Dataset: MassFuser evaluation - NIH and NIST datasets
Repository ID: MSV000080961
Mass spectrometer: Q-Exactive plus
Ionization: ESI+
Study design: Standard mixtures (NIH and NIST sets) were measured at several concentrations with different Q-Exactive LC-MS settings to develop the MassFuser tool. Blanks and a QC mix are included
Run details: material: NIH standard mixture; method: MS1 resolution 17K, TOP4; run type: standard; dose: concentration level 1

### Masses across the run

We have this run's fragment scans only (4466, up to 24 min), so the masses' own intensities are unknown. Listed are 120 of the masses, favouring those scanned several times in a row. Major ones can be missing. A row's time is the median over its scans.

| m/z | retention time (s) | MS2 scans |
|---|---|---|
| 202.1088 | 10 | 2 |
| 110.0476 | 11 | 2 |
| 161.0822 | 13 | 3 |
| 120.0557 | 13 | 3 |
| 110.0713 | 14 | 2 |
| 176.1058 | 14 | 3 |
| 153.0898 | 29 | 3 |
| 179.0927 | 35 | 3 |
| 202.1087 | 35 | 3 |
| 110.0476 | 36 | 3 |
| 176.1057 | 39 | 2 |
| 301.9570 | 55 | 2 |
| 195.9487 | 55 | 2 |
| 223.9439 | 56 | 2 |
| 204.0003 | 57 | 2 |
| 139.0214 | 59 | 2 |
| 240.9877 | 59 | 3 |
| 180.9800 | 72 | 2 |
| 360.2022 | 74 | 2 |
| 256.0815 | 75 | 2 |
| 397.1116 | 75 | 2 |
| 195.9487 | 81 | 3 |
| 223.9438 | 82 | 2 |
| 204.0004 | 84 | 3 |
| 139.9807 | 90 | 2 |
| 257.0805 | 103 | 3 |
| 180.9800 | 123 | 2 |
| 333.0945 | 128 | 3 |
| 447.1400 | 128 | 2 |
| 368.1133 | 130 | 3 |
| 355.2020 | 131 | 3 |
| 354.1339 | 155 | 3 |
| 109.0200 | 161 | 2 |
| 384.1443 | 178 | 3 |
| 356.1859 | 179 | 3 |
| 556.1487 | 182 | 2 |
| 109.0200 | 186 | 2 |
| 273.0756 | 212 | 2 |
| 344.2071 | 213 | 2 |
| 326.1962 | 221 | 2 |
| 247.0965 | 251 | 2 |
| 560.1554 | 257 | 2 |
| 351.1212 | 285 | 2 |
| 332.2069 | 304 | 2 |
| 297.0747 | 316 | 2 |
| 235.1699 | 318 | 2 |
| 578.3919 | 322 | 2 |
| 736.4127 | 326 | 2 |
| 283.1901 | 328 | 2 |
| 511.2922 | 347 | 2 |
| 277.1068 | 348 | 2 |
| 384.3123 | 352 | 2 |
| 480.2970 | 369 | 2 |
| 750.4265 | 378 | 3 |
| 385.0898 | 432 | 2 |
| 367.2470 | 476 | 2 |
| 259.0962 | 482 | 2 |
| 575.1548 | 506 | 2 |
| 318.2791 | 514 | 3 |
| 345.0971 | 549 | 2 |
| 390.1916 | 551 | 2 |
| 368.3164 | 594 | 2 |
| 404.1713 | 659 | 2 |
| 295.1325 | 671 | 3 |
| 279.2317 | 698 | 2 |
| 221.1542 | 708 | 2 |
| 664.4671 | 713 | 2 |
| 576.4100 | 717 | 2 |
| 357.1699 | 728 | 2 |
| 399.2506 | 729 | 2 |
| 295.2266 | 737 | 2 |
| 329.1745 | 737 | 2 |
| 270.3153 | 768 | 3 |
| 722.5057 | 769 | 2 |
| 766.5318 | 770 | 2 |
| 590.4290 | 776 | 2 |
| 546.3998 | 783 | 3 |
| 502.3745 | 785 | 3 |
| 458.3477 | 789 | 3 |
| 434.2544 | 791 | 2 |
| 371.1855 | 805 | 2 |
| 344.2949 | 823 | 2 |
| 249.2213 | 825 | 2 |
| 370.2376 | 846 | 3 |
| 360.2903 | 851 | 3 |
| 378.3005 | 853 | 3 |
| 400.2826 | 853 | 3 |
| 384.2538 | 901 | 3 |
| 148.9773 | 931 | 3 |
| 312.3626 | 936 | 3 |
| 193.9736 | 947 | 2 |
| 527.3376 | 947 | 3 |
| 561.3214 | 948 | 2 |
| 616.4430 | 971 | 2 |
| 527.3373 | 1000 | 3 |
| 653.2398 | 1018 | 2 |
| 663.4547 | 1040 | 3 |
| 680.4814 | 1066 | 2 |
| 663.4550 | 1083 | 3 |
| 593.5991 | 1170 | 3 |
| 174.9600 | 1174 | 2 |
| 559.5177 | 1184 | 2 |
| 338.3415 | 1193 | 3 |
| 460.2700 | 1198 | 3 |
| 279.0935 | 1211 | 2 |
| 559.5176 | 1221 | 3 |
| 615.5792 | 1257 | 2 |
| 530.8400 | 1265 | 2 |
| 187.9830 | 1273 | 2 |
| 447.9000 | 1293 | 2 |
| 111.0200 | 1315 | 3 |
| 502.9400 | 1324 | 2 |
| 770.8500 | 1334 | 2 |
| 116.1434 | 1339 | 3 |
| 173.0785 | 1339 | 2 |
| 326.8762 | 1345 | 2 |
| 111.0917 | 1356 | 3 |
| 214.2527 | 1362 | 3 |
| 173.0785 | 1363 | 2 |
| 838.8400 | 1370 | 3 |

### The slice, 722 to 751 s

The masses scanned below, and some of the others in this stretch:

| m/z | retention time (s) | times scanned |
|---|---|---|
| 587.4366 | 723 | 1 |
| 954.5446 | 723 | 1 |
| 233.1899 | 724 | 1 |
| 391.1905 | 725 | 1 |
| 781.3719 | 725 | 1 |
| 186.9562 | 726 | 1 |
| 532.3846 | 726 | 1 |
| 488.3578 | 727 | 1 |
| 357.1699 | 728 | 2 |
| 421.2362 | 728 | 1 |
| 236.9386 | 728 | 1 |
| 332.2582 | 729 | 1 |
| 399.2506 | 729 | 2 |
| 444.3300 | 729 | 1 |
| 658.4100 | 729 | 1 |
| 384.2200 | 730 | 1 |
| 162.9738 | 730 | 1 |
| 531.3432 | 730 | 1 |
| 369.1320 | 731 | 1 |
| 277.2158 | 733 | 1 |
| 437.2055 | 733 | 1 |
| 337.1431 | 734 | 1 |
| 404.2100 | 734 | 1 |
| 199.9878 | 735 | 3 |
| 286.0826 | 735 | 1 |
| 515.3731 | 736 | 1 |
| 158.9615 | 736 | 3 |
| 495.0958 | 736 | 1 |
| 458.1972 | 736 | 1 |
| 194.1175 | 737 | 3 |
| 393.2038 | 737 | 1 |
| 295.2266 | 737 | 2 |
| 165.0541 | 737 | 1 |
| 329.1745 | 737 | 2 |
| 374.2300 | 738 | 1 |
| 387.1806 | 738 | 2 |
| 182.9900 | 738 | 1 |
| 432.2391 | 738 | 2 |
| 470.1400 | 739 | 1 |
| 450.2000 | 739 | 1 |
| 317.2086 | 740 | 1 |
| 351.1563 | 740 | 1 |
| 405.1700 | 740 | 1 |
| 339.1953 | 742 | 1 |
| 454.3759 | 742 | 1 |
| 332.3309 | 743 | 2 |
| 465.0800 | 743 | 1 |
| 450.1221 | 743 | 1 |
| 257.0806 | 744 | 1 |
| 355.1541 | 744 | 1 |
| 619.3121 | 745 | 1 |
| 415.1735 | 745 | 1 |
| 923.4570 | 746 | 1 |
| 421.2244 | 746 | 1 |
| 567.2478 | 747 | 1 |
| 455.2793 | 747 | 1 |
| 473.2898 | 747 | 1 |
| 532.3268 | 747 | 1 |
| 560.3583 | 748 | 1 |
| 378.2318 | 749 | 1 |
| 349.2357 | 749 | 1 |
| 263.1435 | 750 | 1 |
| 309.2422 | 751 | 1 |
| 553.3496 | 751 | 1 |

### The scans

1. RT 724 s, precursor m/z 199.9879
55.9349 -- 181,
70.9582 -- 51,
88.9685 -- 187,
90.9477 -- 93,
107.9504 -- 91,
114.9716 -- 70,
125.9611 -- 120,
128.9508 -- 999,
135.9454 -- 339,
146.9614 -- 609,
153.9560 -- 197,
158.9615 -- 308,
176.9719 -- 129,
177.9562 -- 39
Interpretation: Reads as inorganic or metal-containing ion.

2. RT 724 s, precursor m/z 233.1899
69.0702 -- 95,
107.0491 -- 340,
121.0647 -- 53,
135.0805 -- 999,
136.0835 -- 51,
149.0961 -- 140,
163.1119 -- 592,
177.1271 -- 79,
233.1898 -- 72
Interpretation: Ion formula C16H25O+; adduct and structure open.
Peaks:
233.1898: precursor
177.1271: C12H17O+ loss of C4H8
163.1119: C11H15O+ loss of C5H10
149.0961: C10H13O+ loss of C6H12
135.0805: C9H11O+ loss of C7H14
121.0647: C8H9O+ loss of C8H16
107.0491: C7H7O+ loss of C9H18
69.0702: C5H9+ loss of C11H16O

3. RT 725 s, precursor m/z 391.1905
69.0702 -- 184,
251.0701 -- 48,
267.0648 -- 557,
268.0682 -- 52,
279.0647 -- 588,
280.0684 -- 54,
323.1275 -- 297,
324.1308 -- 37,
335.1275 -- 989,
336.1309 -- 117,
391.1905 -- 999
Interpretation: Putatively Erysubin F (C25H26O4, [M+H]+): CC(C)=CCc1cc(-c2coc3c(CC=C(C)C)c(O)ccc3c2=O)ccc1O. Belongs to Isoflavonoids.
Peaks:
391.1905: precursor
335.1275: C21H19O4+ loss of C4H8
323.1275: C20H19O4+ loss of C5H8
279.0647: C17H11O4+ loss of C8H16
267.0648: C16H11O4+ loss of C9H16
251.0701: C16H11O3+ loss of C9H16O
69.0702: C5H9+ (*CC=C(C)C)

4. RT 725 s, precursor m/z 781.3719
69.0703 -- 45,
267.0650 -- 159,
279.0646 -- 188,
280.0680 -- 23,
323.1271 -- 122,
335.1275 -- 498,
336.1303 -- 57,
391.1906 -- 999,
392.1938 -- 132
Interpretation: Elutes with scan 3, and the two masses fit one molecule, C25H26O4, as [M+H]+ there and [2M+H]+ here. So this ion is probably C50H53O8+.
Peaks:
391.1906: C25H27O4+
335.1275: C21H19O4+
323.1271: C20H19O4+
279.0646: C17H11O4+
267.0650: C16H11O4+
69.0703: C5H9+

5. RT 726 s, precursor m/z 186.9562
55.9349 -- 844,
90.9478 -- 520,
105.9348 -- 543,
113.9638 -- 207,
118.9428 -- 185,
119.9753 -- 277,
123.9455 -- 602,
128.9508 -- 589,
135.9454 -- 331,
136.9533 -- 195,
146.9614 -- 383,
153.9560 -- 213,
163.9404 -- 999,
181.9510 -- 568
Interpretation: Reads as inorganic or metal-containing ion.

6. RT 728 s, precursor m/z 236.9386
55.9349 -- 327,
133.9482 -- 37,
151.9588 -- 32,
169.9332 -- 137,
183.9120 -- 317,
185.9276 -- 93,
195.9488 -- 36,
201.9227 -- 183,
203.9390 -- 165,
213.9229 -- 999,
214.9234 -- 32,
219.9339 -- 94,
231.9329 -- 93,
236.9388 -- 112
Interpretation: Reads as inorganic or metal-containing ion.

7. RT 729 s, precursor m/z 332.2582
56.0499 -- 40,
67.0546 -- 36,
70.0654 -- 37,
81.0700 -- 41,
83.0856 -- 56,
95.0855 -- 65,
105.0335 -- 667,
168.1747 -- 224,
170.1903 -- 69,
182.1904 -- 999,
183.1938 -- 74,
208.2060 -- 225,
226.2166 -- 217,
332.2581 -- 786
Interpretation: Ion formula C21H34NO2+; adduct and structure open.
Peaks:
332.2581: precursor
226.2166: C14H28NO+ loss of C7H6O
208.2060: C14H26N+ loss of C7H8O2
182.1904: C12H24N+ loss of C9H10O2
170.1903: C11H24N+ loss of C10H10O2
168.1747: C11H22N+ loss of C10H12O2
105.0335: C7H5O+
95.0855: C7H11+
83.0856: C6H11+
81.0700: C6H9+
56.0499: C3H6N+

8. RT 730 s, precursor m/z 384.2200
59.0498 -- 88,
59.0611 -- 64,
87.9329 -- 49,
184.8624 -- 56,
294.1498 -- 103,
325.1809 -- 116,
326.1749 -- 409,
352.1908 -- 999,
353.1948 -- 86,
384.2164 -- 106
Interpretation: Small ions: 59.0611 C2H7N2+, 59.0498 C3H7O+. No formula scored well. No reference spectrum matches.

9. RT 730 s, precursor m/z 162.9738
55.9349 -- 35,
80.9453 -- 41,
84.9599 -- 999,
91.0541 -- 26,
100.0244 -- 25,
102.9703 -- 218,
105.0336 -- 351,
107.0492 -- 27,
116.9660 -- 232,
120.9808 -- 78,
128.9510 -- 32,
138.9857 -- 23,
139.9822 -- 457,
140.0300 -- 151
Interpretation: Reads as inorganic or metal-containing ion.

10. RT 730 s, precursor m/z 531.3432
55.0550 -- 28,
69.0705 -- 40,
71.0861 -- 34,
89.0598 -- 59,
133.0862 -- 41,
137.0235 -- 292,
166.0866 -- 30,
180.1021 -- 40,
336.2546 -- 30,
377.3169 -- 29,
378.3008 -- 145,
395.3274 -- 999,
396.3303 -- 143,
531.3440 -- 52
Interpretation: Formula candidates: C30H47N2O6+, score 0.72. Under C30H47N2O6+: peaks explained: 395.3274 C23H43N2O3+, 378.3008 C23H40NO3+, 137.0235 C7H5O3+. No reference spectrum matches.

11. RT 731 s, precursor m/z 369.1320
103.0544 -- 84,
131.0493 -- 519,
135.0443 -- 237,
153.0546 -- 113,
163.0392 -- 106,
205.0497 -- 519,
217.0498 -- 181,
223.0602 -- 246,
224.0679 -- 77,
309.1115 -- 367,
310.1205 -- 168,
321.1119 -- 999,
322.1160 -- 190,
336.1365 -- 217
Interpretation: Best ion formula, uncertain: C21H21O6+.
Peaks:
321.1119: C20H17O4+ loss of CH4O2
310.1205: C19H18O4+•
309.1115: C19H17O4+ loss of C2H4O2
223.0602: C11H11O5+ loss of C10H10O
217.0498: C12H9O4+ loss of C9H12O2
205.0497: C11H9O4+ loss of C10H12O2
163.0392: C9H7O3+
153.0546: C8H9O3+
135.0443: C8H7O2+
131.0493: C9H7O+
103.0544: C8H7+

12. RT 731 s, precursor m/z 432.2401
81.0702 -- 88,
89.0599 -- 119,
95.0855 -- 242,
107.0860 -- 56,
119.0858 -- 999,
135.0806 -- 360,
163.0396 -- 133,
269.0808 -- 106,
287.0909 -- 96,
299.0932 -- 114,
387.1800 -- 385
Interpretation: Small ions: 135.0806 C9H11O+, 119.0858 C9H11+, 107.0860 C8H11+, 95.0855 C7H11+, 89.0599 C4H9O2+, 81.0702 C6H9+. Formula candidates: C24H34NO6+, score 0.20. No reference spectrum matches.

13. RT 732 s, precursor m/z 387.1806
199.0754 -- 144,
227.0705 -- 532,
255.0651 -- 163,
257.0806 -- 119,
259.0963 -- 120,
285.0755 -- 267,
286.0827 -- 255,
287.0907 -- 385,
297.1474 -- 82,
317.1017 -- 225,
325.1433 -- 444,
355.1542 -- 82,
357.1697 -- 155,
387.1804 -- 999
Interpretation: Ion formula C22H27O6+; adduct and structure open. Class: Tannins.
Peaks:
387.1804: precursor
357.1697: C21H25O5+ loss of CH2O
355.1542: C21H23O5+ loss of CH4O
325.1433: C20H21O4+ loss of C2H6O2
317.1017: C17H17O6+ loss of C5H10
297.1474: C19H21O3+ loss of C3H6O3
287.0907: C16H15O5+ loss of C6H12O
286.0827: C16H14O5+•
285.0755: C16H13O5+ loss of C6H14O
259.0963: C15H15O4+ loss of C7H12O2
257.0806: C15H13O4+ loss of C7H14O2
255.0651: C15H11O4+ loss of C7H16O2
227.0705: C14H11O3+ loss of C8H16O3
199.0754: C13H11O2+ loss of C9H16O4

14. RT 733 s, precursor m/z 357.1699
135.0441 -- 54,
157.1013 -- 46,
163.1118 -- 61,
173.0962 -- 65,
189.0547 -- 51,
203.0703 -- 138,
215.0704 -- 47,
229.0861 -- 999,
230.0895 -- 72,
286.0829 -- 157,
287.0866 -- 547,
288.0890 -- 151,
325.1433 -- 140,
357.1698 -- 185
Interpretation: C21H25O5+; most likely C21H24O5 as [M+H]+. No structure assigned. Class: Coumarins and derivatives.
Peaks:
357.1698: precursor
325.1433: C20H21O4+ loss of CH4O
286.0829: C16H14O5+•
229.0861: C14H13O3+ loss of C7H12O2
215.0704: C13H11O3+ loss of C8H14O2
203.0703: C12H11O3+ loss of C9H14O2
189.0547: C11H9O3+ loss of C10H16O2
173.0962: C12H13O+ loss of C9H12O4
163.1118: C11H15O+ loss of C10H10O4
157.1013: C12H13+
135.0441: C8H7O2+

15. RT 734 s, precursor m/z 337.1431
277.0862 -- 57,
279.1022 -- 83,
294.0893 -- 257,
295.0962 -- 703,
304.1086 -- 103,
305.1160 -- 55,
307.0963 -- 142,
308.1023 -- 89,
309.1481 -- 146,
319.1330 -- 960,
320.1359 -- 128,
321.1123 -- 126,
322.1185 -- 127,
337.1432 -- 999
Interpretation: Ion formula C21H21O4+; adduct and structure open.
Peaks:
337.1432: precursor
321.1123: C20H17O4+ loss of CH4
319.1330: C21H19O3+ loss of H2O
309.1481: C20H21O3+ loss of CO
307.0963: C19H15O4+ loss of C2H6
305.1160: C20H17O3+ loss of CH4O
304.1086: C20H16O3+•
295.0962: C18H15O4+ loss of C3H6
294.0893: C18H14O4+•
279.1022: C18H15O3+ loss of C3H6O
277.0862: C18H13O3+ loss of C3H8O

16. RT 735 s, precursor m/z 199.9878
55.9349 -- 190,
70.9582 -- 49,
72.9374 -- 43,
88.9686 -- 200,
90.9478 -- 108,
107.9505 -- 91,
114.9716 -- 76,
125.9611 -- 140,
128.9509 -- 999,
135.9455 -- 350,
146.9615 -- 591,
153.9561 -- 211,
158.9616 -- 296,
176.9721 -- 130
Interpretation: Reads as inorganic or metal-containing ion.

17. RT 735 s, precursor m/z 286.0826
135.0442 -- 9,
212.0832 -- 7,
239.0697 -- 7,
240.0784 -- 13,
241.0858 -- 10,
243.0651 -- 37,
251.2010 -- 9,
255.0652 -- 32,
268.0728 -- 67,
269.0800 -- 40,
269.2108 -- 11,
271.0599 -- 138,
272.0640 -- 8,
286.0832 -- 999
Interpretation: Best ion formula, uncertain: C14H12N3O4+.
Peaks:
286.0832: precursor
271.0599: C13H9N3O4+•
269.0800: C14H11N3O3+•
268.0728: C14H10N3O3+ loss of H2O
255.0652: C13H9N3O3+•
135.0442: C8H7O2+ loss of C6H5N3O2

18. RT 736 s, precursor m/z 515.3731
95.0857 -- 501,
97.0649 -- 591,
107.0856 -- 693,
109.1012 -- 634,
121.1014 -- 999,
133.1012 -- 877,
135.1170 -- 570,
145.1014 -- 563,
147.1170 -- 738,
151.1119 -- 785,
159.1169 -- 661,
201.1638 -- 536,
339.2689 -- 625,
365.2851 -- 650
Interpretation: C32H51O5+; most likely C32H50O5 as [M+H]+. No structure assigned. Class: Prenol lipids.
Possible structures (probability):
0.06 Alisol B 23-acetate, CC(=O)OC(CC(C)C1=C2CC(O)C3C4(C)CCC(=O)C(C)(C)C4CCC3(C)C2(C)CC1)C1OC1(C)C as [M+H]+
0.06 alisol A 24-acetate, CC(=O)OC(C(O)CC(C)C1=C2CC(O)C3C4(C)CCC(=O)C(C)(C)C4CCC3(C)C2(C)CC1)C(C)(C)O as [M+H-H2O]+
0.88 something else
Peaks:
365.2851: C26H37O+ loss of C6H14O4
339.2689: C24H35O+ loss of C8H16O4
201.1638: C15H21+
159.1169: C12H15+
151.1119: C10H15O+
147.1170: C11H15+
145.1014: C11H13+
135.1170: C10H15+
133.1012: C10H13+
121.1014: C9H13+
109.1012: C8H13+
107.0856: C8H11+
97.0649: C6H9O+
95.0857: C7H11+

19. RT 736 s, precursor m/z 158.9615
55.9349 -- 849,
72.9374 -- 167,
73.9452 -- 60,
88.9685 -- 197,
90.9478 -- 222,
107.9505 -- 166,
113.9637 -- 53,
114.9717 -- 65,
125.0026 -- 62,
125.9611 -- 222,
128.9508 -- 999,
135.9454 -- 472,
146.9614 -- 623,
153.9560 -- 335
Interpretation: Reads as salt cluster ion.

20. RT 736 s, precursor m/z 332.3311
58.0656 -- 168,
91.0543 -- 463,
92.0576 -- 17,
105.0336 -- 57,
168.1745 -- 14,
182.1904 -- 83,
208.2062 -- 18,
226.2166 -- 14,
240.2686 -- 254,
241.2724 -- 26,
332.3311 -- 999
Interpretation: Ion formula C23H42N+; adduct and structure open. Class: Benzene and substituted derivatives.
Peaks:
332.3311: precursor
240.2686: C16H34N+ loss of C7H8
182.1904: C12H24N+ loss of C11H18
91.0543: C7H7+
58.0656: C3H8N+

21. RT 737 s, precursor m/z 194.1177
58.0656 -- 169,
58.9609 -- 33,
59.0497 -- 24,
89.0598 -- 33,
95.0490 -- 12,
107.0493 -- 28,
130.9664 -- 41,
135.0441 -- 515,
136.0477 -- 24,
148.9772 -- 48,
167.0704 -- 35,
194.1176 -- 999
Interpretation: [M]+ of C11H16NO2; best candidate, uncertain: (4-carboxyphenyl)methyl-trimethylazanium, C[N+](C)(C)Cc1ccc(C(=O)O)cc1.
Possible structures for C11H16NO2 [M]+ (probability):
0.55 (4-carboxyphenyl)methyl-trimethylazanium, C[N+](C)(C)Cc1ccc(C(=O)O)cc1
0.06 (3-carboxyphenyl)methyl-trimethylazanium, C[N+](C)(C)Cc1cccc(C(=O)O)c1
0.39 something else
Peaks:
194.1176: precursor
135.0441: C8H7O2+ loss of C3H9N
107.0493: C7H7O+ loss of C4H9NO
59.0497: C3H7O+ loss of C8H9NO
58.0656: C3H8N+ loss of C8H8O2

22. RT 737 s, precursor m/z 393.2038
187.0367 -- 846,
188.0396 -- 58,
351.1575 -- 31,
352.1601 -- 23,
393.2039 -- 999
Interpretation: C23H30NaO4+; most likely C23H30O4 as [M+Na]+. No structure assigned.
Peaks:
393.2039: precursor
187.0367: C9H8NaO3+

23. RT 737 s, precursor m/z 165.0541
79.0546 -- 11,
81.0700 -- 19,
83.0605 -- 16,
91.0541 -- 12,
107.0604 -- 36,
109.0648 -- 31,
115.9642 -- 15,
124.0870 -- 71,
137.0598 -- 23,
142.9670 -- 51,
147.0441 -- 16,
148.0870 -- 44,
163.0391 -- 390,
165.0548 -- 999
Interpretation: Ion formula C9H9O3+; adduct and structure open.

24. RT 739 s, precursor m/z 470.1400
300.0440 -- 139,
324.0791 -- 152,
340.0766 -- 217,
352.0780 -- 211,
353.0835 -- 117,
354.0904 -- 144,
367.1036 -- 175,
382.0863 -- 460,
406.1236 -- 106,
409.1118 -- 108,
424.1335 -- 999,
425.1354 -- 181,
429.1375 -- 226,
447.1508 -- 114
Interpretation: Precursor loses CH2O2 to 424.1335, CH2O2 + H2O to 406.1236. Formula candidates: C23H24N3O6S+, score 0.08. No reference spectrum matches.

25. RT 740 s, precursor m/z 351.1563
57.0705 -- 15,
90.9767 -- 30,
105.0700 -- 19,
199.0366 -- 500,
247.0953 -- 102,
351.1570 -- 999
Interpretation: Best ion formula, uncertain: C20H24NaO4+.
Peaks:
351.1570: precursor
247.0953: C12H16NaO4+ loss of C8H8
199.0366: C10H8NaO3+ loss of C10H16O

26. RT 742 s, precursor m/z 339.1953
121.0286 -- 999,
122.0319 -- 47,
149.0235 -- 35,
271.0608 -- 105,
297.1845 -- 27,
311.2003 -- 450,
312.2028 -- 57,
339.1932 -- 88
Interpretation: Best ion formula, uncertain: C22H27O3+.
Peaks:
339.1932: precursor
311.2003: C21H27O2+ loss of CO
121.0286: C7H5O2+

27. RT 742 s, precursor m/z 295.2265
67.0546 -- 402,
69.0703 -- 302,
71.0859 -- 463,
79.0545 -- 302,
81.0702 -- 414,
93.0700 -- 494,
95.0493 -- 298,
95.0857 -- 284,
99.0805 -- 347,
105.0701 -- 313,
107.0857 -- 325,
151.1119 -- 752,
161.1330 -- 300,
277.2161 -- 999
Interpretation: C18H31O3+; most likely C18H30O3 as [M+H]+. No structure assigned. Class: Fatty Acyls.
Peaks:
277.2161: C18H29O2+ loss of H2O
161.1330: C12H17+ loss of C6H14O3
151.1119: C10H15O+ loss of C8H16O2
107.0857: C8H11+ loss of C10H20O3
105.0701: C8H9+ loss of C10H22O3
99.0805: C6H11O+ loss of C12H20O2
95.0857: C7H11+
95.0493: C6H7O+
93.0700: C7H9+
81.0702: C6H9+
79.0545: C6H7+
71.0859: C5H11+
69.0703: C5H9+
67.0546: C5H7+

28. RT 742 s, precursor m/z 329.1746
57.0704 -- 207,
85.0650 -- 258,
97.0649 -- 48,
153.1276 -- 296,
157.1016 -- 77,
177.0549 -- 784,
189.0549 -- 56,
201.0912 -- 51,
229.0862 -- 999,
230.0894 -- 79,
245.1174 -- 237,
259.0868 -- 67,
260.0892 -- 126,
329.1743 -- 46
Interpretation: Ion formula C20H25O4+; adduct and structure open. Class: Coumarins and derivatives.
Peaks:
329.1743: precursor
245.1174: C15H17O3+ loss of C5H8O
229.0862: C14H13O3+ loss of C6H12O
201.0912: C13H13O2+ loss of C7H12O2
189.0549: C11H9O3+ loss of C9H16O
177.0549: C10H9O3+ loss of C10H16O
157.1016: C12H13+ loss of C8H12O4
153.1276: C10H17O+ loss of C10H8O3
97.0649: C6H9O+
85.0650: C5H9O+
57.0704: C4H9+

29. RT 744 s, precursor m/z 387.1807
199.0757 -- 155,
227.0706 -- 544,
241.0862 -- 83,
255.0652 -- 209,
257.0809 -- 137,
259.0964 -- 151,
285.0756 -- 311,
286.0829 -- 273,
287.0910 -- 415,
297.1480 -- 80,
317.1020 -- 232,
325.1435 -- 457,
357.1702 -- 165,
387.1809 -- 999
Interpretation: Ion formula C22H27O6+; adduct and structure open. Class: Tannins.
Peaks:
387.1809: precursor
357.1702: C21H25O5+ loss of CH2O
325.1435: C20H21O4+ loss of C2H6O2
317.1020: C17H17O6+ loss of C5H10
297.1480: C19H21O3+ loss of C3H6O3
287.0910: C16H15O5+ loss of C6H12O
286.0829: C16H14O5+•
285.0756: C16H13O5+ loss of C6H14O
259.0964: C15H15O4+ loss of C7H12O2
257.0809: C15H13O4+ loss of C7H14O2
255.0652: C15H11O4+ loss of C7H16O2
241.0862: C15H13O3+ loss of C7H14O3
227.0706: C14H11O3+ loss of C8H16O3
199.0757: C13H11O2+ loss of C9H16O4

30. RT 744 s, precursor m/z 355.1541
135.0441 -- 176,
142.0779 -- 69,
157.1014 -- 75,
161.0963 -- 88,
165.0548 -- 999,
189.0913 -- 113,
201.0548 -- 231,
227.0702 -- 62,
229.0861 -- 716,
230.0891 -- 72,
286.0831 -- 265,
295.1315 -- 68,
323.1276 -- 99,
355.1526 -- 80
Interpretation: Ion formula C21H23O5+; adduct and structure open.
Peaks:
355.1526: precursor
323.1276: C20H19O4+ loss of CH4O
286.0831: C16H14O5+•
229.0861: C14H13O3+ loss of C7H10O2
227.0702: C14H11O3+ loss of C7H12O2
201.0548: C12H9O3+ loss of C9H14O2
189.0913: C12H13O2+ loss of C9H10O3
165.0548: C9H9O3+ loss of C12H14O2
161.0963: C11H13O+ loss of C10H10O4
157.1014: C12H13+ loss of C9H10O5
135.0441: C8H7O2+

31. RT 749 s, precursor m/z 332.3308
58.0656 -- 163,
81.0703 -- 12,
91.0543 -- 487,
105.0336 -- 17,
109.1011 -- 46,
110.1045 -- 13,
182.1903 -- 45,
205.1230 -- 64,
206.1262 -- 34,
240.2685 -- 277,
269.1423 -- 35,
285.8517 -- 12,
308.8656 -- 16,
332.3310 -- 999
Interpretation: [M]+ of C23H42N: Benzyl-dimethyl-tetradecylammonium, CCCCCCCCCCCCCC[N+](C)(C)Cc1ccccc1, or an isomer much like it. Class: Benzene and substituted derivatives.
Peaks:
332.3310: precursor
240.2685: C16H34N+ loss of C7H8
182.1903: C12H24N+ loss of C11H18
109.1011: C8H13+
91.0543: C7H7+
58.0656: C3H8N+

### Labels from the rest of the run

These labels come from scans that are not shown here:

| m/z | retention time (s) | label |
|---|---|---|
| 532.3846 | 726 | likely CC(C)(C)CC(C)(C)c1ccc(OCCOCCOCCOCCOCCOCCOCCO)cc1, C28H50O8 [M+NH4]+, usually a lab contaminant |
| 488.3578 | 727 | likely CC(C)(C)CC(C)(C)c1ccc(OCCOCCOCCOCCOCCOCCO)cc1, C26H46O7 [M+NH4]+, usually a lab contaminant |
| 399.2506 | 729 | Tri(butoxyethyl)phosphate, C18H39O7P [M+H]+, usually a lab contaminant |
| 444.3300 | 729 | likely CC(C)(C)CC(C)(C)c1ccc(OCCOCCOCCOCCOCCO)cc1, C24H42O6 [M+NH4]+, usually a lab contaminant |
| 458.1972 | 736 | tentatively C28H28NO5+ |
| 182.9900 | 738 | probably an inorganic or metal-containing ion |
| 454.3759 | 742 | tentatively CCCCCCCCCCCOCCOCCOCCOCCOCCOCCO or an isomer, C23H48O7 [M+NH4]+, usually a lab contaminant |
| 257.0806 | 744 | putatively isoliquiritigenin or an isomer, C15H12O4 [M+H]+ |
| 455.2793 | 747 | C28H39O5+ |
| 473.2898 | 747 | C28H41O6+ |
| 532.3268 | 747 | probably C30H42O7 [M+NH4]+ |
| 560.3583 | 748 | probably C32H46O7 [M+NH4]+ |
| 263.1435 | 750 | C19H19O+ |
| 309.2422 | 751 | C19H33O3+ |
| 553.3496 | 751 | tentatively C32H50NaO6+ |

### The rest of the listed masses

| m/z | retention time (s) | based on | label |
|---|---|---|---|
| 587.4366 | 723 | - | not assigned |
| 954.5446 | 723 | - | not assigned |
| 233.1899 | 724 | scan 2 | C16H25O+ |
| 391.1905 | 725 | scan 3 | putatively Erysubin F, C25H26O4 [M+H]+ |
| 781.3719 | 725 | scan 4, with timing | probably [2M+H]+ of the molecule that gives 391.1905 (putatively Erysubin F) |
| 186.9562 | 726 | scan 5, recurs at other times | probably an inorganic or metal-containing ion (perhaps background, or a peak's tail) |
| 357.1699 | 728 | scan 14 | probably C21H24O5 [M+H]+ |
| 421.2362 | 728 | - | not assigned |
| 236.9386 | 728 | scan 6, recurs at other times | probably an inorganic or metal-containing ion (perhaps background, or a peak's tail) |
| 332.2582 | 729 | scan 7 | C21H34NO2+ |
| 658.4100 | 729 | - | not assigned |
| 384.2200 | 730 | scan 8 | not assigned |
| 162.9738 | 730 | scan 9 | probably an inorganic or metal-containing ion |
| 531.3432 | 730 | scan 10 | not assigned |
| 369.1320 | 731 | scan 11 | tentatively C21H21O6+ |
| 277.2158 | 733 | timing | probably [M+H-H2O]+ of the molecule that gives 295.2266 (C18H30O3) |
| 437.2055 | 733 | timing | probably [M+K]+ of the molecule that gives 399.2506 (Tri(butoxyethyl)phosphate), usually a lab contaminant |
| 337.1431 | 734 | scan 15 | C21H21O4+ |
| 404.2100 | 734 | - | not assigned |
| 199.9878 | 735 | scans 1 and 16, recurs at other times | probably an inorganic or metal-containing ion (perhaps background, or a peak's tail) |
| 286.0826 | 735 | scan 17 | tentatively C14H12N3O4+ |
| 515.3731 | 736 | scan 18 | probably C32H50O5 [M+H]+ |
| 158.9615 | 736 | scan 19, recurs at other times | probably a salt cluster ion (perhaps background, or a peak's tail) |
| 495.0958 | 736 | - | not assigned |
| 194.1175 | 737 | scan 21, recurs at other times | tentatively (4-carboxyphenyl)methyl-trimethylazanium, C11H16NO2 [M]+, usually a lab contaminant (perhaps background, or a peak's tail) |
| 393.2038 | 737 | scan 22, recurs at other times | probably C23H30O4 [M+Na]+ (perhaps background, or a peak's tail) |
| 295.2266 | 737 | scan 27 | probably C18H30O3 [M+H]+ |
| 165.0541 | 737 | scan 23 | probably C9H9O3+ |
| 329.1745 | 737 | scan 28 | C20H25O4+ |
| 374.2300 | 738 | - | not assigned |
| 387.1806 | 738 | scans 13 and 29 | C22H27O6+ |
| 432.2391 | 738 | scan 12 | not assigned |
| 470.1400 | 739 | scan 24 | not assigned |
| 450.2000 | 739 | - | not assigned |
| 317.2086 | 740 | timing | probably [M+Na]+ of the molecule that gives 295.2266 (C18H30O3) |
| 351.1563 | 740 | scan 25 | tentatively C20H24NaO4+ |
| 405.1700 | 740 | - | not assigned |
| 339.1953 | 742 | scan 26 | tentatively C22H27O3+ |
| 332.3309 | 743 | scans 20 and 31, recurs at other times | Benzyl-dimethyl-tetradecylammonium or an isomer, C23H42N [M]+, usually a lab contaminant (perhaps background, or a peak's tail) |
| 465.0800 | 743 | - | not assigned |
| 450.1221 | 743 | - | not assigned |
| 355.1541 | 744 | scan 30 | C21H23O5+ |
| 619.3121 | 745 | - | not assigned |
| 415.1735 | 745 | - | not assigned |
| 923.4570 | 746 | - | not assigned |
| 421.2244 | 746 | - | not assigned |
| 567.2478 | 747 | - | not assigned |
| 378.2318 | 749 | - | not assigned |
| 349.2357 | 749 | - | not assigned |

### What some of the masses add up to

- At 725 s, 2 masses probably come from one molecule, putatively Erysubin F (C25H26O4): 391.1905 [M+H]+ and 781.3719 [2M+H]+.
- At 729 s, 2 masses probably come from one molecule, Tri(butoxyethyl)phosphate (C18H39O7P), usually a lab contaminant: 399.2506 [M+H]+ and 437.2055 [M+K]+.
- At 737 s, 3 masses probably come from one molecule, C18H30O3: 295.2266 [M+H]+, 317.2086 [M+Na]+ and 277.2158 [M+H-H2O]+.